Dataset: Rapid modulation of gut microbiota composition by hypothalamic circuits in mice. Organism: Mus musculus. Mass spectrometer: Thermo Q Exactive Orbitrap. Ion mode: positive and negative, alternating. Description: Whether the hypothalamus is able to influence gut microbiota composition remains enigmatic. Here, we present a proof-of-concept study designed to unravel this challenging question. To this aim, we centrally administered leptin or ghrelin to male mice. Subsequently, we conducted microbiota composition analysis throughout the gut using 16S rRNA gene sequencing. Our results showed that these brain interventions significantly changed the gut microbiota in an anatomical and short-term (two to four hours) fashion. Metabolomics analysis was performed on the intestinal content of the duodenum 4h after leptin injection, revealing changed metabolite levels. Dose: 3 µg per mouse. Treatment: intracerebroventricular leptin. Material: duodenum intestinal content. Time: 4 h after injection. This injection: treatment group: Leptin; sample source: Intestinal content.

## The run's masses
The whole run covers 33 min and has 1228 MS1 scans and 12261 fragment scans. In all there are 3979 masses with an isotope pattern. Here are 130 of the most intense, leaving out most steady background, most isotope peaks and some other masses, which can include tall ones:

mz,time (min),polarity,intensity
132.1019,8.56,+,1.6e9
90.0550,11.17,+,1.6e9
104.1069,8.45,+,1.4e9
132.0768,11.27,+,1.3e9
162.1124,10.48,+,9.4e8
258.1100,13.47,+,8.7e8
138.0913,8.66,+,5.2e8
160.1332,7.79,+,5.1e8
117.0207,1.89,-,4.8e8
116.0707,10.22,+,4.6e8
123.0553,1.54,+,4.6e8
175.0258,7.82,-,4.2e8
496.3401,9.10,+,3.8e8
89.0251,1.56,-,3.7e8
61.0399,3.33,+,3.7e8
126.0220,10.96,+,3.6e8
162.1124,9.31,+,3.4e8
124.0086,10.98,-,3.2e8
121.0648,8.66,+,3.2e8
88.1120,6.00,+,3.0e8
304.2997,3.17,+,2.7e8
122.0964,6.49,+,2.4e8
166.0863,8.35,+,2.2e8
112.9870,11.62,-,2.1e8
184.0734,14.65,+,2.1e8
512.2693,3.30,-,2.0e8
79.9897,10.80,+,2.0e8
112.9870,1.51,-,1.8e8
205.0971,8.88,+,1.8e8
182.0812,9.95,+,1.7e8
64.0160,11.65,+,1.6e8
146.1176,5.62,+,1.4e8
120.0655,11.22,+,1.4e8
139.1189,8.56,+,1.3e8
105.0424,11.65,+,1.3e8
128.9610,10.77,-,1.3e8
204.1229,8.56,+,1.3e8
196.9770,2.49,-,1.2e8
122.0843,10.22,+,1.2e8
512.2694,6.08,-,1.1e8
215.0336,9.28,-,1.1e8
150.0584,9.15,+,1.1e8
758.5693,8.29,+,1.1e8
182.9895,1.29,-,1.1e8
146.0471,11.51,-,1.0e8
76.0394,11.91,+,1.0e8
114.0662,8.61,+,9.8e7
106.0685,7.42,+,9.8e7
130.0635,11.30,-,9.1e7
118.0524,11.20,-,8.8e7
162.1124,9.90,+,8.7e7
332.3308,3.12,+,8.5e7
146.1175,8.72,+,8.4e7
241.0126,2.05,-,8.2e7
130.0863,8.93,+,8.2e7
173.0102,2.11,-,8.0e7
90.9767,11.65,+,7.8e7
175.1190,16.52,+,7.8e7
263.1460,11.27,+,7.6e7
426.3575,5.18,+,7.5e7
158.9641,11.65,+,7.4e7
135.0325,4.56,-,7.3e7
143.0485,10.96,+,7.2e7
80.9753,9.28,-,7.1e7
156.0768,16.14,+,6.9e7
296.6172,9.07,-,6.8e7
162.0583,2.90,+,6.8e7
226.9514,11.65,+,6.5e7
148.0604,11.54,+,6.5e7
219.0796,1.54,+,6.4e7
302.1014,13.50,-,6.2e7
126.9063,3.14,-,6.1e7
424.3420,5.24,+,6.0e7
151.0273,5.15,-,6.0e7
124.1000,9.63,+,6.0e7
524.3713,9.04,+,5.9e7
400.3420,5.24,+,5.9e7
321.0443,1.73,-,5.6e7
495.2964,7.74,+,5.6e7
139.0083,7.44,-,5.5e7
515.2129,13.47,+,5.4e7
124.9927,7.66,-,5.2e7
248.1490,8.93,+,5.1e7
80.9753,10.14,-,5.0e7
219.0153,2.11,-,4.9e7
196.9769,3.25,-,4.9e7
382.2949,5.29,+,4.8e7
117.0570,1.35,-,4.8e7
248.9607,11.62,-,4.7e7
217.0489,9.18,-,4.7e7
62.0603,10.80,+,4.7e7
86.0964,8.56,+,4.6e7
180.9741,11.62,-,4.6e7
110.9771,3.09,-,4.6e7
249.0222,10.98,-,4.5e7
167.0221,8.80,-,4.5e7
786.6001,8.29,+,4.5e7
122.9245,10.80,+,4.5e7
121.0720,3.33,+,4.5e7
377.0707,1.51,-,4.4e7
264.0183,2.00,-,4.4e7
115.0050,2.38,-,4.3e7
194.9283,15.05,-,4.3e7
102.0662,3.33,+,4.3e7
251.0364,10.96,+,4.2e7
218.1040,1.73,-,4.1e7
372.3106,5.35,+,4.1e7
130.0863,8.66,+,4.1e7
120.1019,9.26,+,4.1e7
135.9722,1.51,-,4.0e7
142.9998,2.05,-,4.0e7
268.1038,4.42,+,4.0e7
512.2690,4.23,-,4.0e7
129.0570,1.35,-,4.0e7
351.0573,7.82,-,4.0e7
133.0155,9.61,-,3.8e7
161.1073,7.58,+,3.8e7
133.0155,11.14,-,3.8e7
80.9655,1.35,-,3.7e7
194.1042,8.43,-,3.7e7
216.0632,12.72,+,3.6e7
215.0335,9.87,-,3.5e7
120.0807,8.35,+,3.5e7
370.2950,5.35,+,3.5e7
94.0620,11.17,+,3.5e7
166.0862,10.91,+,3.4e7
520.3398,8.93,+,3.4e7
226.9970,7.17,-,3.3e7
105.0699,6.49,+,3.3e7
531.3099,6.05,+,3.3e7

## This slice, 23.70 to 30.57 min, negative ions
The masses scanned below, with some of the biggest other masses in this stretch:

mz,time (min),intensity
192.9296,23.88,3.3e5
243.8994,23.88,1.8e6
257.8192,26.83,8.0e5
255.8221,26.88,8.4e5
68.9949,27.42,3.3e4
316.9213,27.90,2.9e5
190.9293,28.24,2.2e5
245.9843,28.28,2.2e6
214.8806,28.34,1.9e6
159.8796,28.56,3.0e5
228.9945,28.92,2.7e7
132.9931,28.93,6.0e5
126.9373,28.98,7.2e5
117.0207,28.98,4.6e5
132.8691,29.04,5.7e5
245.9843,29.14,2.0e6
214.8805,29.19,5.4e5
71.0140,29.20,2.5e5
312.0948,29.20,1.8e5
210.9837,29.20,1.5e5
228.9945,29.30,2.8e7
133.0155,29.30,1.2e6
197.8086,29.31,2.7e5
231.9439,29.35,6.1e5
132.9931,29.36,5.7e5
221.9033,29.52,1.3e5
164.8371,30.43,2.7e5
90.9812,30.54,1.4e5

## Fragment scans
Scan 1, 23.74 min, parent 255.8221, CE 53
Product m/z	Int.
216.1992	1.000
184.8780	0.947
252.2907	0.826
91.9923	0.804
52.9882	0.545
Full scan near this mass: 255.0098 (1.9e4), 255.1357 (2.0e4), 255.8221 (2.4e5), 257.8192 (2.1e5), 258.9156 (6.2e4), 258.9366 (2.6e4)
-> Reads as inorganic or metal-containing ion. This scan alone may not settle the call. (p = 0.78)

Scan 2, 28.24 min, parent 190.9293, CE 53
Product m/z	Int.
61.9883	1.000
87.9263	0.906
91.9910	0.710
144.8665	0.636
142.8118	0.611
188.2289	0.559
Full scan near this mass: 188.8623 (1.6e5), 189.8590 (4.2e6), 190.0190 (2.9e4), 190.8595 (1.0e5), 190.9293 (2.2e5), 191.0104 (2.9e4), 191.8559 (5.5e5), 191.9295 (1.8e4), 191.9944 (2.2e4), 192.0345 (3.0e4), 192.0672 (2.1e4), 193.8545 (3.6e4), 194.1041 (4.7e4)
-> Reads as inorganic or metal-containing ion. This scan alone may not settle the call. (p = 0.78)

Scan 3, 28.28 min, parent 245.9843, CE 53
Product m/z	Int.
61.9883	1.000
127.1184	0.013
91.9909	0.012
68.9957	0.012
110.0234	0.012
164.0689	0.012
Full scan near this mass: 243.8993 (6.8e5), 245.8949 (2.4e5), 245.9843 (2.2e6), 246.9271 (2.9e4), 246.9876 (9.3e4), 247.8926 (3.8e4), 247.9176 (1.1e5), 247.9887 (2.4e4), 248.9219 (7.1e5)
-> Candidate ion formulas, none certain: C4H9NO7PS-, score 0.32.

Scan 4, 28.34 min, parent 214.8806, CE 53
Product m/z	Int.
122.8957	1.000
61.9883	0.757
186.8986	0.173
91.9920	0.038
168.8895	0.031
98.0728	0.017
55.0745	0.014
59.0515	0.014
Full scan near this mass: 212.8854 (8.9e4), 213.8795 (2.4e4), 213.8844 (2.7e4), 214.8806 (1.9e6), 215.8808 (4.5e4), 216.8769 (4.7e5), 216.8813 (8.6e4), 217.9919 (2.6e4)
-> Reads as inorganic or metal-containing ion. (p = 0.80)

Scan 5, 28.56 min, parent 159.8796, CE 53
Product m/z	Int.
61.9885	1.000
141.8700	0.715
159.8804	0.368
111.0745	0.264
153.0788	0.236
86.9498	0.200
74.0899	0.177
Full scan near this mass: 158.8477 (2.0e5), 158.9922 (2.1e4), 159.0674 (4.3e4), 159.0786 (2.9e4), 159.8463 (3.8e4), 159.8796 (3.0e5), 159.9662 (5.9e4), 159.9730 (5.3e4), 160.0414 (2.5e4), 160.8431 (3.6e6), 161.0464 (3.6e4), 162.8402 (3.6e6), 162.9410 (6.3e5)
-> Mass differences fit H2O to 141.8700.

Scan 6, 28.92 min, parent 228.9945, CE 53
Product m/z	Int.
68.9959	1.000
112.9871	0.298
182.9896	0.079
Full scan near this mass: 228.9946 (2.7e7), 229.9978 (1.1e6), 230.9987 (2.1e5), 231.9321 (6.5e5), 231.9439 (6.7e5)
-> Ion formula probably C4H3F6O4-. (p = 0.84).
Fragment ions: 182.9896 C3HF6O2- (CH2O2 lost) | 68.9959 CF3- (C3H3F3O4 lost)

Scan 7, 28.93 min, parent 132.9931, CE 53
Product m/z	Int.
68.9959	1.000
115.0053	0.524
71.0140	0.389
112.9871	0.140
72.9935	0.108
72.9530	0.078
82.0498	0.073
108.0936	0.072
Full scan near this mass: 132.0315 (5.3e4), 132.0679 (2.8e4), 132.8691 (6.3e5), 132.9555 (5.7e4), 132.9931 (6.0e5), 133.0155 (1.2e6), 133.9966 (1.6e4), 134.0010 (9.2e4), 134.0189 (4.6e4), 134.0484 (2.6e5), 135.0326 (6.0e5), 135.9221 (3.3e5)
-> By mass alone: 71.0140 C3H3O2-. The spectrum may be mixed.

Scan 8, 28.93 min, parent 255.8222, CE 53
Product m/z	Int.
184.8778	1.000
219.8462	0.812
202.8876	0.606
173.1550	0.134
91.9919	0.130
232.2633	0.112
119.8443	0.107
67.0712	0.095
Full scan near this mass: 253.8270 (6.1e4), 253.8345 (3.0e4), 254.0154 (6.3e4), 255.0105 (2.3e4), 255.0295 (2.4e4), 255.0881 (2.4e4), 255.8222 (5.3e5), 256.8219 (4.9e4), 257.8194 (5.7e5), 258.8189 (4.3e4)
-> Reads as inorganic or metal-containing ion. (p = 0.80)

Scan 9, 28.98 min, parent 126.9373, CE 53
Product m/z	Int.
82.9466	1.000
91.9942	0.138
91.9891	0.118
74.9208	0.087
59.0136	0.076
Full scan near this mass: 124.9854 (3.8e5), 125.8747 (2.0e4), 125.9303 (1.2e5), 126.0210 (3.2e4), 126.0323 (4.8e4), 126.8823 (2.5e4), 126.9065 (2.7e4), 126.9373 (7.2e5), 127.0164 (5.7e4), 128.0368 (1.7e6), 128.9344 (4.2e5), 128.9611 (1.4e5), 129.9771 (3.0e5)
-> Mass differences fit CO2 to 82.9466.

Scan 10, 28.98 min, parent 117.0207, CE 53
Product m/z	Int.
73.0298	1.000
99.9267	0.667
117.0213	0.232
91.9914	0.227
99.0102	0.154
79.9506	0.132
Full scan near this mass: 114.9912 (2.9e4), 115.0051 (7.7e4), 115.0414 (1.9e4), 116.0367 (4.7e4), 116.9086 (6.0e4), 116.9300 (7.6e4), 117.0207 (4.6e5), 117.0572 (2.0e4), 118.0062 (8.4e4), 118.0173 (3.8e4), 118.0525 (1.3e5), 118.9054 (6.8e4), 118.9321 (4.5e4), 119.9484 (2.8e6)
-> Mass differences fit H2O to 99.0102, CO2 to 73.0298. By mass alone: 73.0298 C3H5O2-.

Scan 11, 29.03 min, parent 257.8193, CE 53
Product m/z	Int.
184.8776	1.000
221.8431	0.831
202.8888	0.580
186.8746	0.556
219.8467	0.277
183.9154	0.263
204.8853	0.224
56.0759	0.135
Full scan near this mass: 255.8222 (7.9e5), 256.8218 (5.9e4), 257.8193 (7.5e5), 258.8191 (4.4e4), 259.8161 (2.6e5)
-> Reads as inorganic or metal-containing ion. (p = 0.80)

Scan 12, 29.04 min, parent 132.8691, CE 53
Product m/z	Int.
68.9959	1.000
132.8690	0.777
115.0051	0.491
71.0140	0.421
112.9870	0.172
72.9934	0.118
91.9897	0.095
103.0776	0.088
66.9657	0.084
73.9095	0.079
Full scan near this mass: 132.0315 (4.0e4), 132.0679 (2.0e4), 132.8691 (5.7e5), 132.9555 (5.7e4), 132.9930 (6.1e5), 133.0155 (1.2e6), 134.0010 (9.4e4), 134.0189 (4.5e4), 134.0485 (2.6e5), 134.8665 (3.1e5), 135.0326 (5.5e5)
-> No confident match or formula. The spectrum may be mixed.

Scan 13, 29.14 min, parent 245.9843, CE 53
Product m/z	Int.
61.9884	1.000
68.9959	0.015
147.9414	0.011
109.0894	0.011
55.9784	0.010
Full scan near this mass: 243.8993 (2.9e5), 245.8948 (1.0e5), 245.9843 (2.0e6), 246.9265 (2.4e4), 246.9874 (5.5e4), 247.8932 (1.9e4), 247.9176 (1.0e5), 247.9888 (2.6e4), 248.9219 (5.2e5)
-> Candidate ion formulas, none certain: C4H9NO7PS-, score 0.24.

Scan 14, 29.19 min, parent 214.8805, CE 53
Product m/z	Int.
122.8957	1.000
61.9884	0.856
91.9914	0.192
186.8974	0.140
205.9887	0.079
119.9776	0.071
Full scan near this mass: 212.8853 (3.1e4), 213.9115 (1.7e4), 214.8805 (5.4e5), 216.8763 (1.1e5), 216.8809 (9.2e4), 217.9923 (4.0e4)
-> Reads as inorganic or metal-containing ion. (p = 0.80)

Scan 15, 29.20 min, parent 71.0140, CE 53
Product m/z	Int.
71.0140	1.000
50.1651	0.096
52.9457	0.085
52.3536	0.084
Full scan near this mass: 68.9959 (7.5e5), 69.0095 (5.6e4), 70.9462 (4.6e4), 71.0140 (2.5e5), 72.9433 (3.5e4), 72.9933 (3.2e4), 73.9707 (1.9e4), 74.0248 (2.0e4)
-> The ion is C3H3O2-. This scan alone may not settle the call.

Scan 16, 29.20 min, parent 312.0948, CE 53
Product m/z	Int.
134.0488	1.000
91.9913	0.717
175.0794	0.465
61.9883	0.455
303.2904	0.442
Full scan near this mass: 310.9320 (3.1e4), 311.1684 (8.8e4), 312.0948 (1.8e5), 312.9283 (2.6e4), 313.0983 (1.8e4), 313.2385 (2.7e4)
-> Ion formula probably C11H14N5O6-. (p = 0.52).
Fragment ions: 134.0488 C7H6N2O-•

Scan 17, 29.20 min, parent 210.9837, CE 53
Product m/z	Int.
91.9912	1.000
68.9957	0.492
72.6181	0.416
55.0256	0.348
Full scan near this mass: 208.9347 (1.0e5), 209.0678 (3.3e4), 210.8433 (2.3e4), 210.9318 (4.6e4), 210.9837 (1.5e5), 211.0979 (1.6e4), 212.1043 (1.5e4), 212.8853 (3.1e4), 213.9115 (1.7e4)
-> Ion formula probably C4HF6O3-. Another ion of the same compound would help confirm this. (p = 0.56).
Fragment ions: 68.9957 CF3- (C3HF3O3 lost)

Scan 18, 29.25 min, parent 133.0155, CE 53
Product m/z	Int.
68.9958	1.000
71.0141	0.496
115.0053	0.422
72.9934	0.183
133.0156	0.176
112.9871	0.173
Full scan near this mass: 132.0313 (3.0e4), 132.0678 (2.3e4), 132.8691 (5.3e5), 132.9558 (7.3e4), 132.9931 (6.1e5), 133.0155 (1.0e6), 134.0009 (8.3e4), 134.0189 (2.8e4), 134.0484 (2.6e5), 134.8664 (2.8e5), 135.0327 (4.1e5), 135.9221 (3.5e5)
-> Ion formula probably C5HN4O-. This scan alone may not settle the call. Some main peaks are unassigned, so the spectrum may be mixed. The spectrum may be mixed.

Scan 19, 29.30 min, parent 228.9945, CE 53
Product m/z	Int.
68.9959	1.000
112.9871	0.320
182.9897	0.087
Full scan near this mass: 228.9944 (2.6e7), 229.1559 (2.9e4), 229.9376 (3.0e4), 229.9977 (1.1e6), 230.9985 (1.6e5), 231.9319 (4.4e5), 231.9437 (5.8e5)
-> Ion formula probably C4H3F6O4-. (p = 0.84).
Fragment ions: 182.9897 C3HF6O2- (CH2O2 lost) | 68.9959 CF3- (C3H3F3O4 lost)

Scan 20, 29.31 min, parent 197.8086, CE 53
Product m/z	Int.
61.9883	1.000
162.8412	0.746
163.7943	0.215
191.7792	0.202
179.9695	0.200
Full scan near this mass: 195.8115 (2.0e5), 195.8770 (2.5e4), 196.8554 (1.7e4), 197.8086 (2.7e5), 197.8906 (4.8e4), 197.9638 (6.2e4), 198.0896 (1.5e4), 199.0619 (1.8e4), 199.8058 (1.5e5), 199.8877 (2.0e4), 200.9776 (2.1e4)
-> Reads as inorganic or metal-containing ion. (p = 0.65)

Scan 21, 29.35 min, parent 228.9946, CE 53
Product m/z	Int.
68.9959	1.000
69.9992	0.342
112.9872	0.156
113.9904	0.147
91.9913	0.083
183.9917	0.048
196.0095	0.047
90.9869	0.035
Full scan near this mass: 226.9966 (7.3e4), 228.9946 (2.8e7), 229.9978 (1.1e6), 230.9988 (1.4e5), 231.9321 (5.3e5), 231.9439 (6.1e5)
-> Ion formula probably C4H3F6O4-. This scan alone may not settle the call. (p = 0.80).
Fragment ions: 68.9959 CF3- (C3H3F3O4 lost)

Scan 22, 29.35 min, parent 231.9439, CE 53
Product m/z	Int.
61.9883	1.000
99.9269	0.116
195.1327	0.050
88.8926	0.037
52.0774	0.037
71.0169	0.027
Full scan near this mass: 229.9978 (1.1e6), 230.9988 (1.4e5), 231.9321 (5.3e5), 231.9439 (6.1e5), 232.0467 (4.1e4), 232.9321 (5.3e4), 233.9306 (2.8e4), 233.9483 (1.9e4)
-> Reads as inorganic or metal-containing ion. This scan alone may not settle the call. (p = 0.78)

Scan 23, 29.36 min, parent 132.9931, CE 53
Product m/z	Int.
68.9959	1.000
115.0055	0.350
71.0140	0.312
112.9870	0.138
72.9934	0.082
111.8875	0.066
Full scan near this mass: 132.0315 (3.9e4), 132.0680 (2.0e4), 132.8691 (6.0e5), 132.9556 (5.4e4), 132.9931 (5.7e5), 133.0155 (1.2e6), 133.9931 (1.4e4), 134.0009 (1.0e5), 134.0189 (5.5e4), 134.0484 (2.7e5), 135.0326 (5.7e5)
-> By mass alone: 71.0140 C3H3O2-. The spectrum may be mixed.

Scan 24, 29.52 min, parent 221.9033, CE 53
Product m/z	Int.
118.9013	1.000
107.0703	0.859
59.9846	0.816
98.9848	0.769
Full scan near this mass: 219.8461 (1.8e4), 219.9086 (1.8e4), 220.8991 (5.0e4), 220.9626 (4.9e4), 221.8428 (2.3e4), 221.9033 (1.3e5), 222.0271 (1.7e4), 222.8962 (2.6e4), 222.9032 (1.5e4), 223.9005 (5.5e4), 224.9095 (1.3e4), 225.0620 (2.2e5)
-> Reads as inorganic or metal-containing ion. (p = 0.65)

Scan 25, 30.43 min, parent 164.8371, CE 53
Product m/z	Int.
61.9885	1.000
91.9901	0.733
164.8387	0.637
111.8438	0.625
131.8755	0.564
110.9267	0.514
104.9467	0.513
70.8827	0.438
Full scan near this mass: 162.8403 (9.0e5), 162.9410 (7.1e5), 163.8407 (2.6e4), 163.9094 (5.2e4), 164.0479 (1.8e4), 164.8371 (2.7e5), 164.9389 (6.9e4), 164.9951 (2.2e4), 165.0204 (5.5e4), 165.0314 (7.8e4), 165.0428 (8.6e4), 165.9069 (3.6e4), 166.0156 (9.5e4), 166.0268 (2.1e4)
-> Reads as inorganic or metal-containing ion. (p = 0.65) The spectrum may be mixed.

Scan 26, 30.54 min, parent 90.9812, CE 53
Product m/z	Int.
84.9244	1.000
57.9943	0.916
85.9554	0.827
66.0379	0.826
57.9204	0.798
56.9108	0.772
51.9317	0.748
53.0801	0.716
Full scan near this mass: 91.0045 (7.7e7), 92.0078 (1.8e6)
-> Reads as inorganic or metal-containing ion. (p = 0.65) The spectrum may be mixed.

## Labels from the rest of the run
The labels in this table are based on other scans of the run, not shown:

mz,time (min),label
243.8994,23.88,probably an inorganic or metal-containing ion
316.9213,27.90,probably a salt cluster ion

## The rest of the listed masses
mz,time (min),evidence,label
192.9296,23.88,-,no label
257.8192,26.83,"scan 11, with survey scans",probably an isotope peak of 255.8221
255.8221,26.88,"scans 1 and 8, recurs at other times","probably an inorganic or metal-containing ion (perhaps background, or a peak's tail)"
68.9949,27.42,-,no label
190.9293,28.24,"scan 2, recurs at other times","probably an inorganic or metal-containing ion (perhaps background, or a peak's tail)"
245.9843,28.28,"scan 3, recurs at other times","no label (perhaps background, or a peak's tail)"
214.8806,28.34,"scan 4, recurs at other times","probably an inorganic or metal-containing ion (perhaps background, or a peak's tail)"
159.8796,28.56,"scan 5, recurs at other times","no label (perhaps background, or a peak's tail)"
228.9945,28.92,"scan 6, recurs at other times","tentatively C4H3F6O4- (perhaps background, or a peak's tail)"
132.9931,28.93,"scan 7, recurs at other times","no label (perhaps background, or a peak's tail)"
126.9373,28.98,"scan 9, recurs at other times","no label (perhaps background, or a peak's tail)"
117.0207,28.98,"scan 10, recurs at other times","no label (perhaps background, or a peak's tail)"
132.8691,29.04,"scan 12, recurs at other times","no label (perhaps background, or a peak's tail)"
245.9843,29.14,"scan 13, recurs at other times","no label (perhaps background, or a peak's tail)"
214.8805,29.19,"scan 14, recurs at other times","probably an inorganic or metal-containing ion (perhaps background, or a peak's tail)"
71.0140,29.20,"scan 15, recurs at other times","probably C3H3O2- (perhaps background, or a peak's tail)"
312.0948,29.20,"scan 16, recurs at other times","tentatively C11H14N5O6- (perhaps background, or a peak's tail)"
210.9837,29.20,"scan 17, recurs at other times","tentatively C4HF6O3- (perhaps background, or a peak's tail)"
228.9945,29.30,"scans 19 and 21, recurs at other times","tentatively C4H3F6O4- (perhaps background, or a peak's tail)"
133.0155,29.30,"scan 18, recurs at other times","tentatively C5HN4O- (the spectrum may be mixed) (perhaps background, or a peak's tail)"
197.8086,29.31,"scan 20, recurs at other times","probably an inorganic or metal-containing ion (perhaps background, or a peak's tail)"
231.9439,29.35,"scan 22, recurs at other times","probably an inorganic or metal-containing ion (perhaps background, or a peak's tail)"
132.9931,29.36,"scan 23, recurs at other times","no label (perhaps background, or a peak's tail)"
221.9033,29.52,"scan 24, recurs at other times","probably an inorganic or metal-containing ion (perhaps background, or a peak's tail)"
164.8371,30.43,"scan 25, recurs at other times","probably an inorganic or metal-containing ion (perhaps background, or a peak's tail)"
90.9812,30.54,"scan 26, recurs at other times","probably an inorganic or metal-containing ion (perhaps background, or a peak's tail)"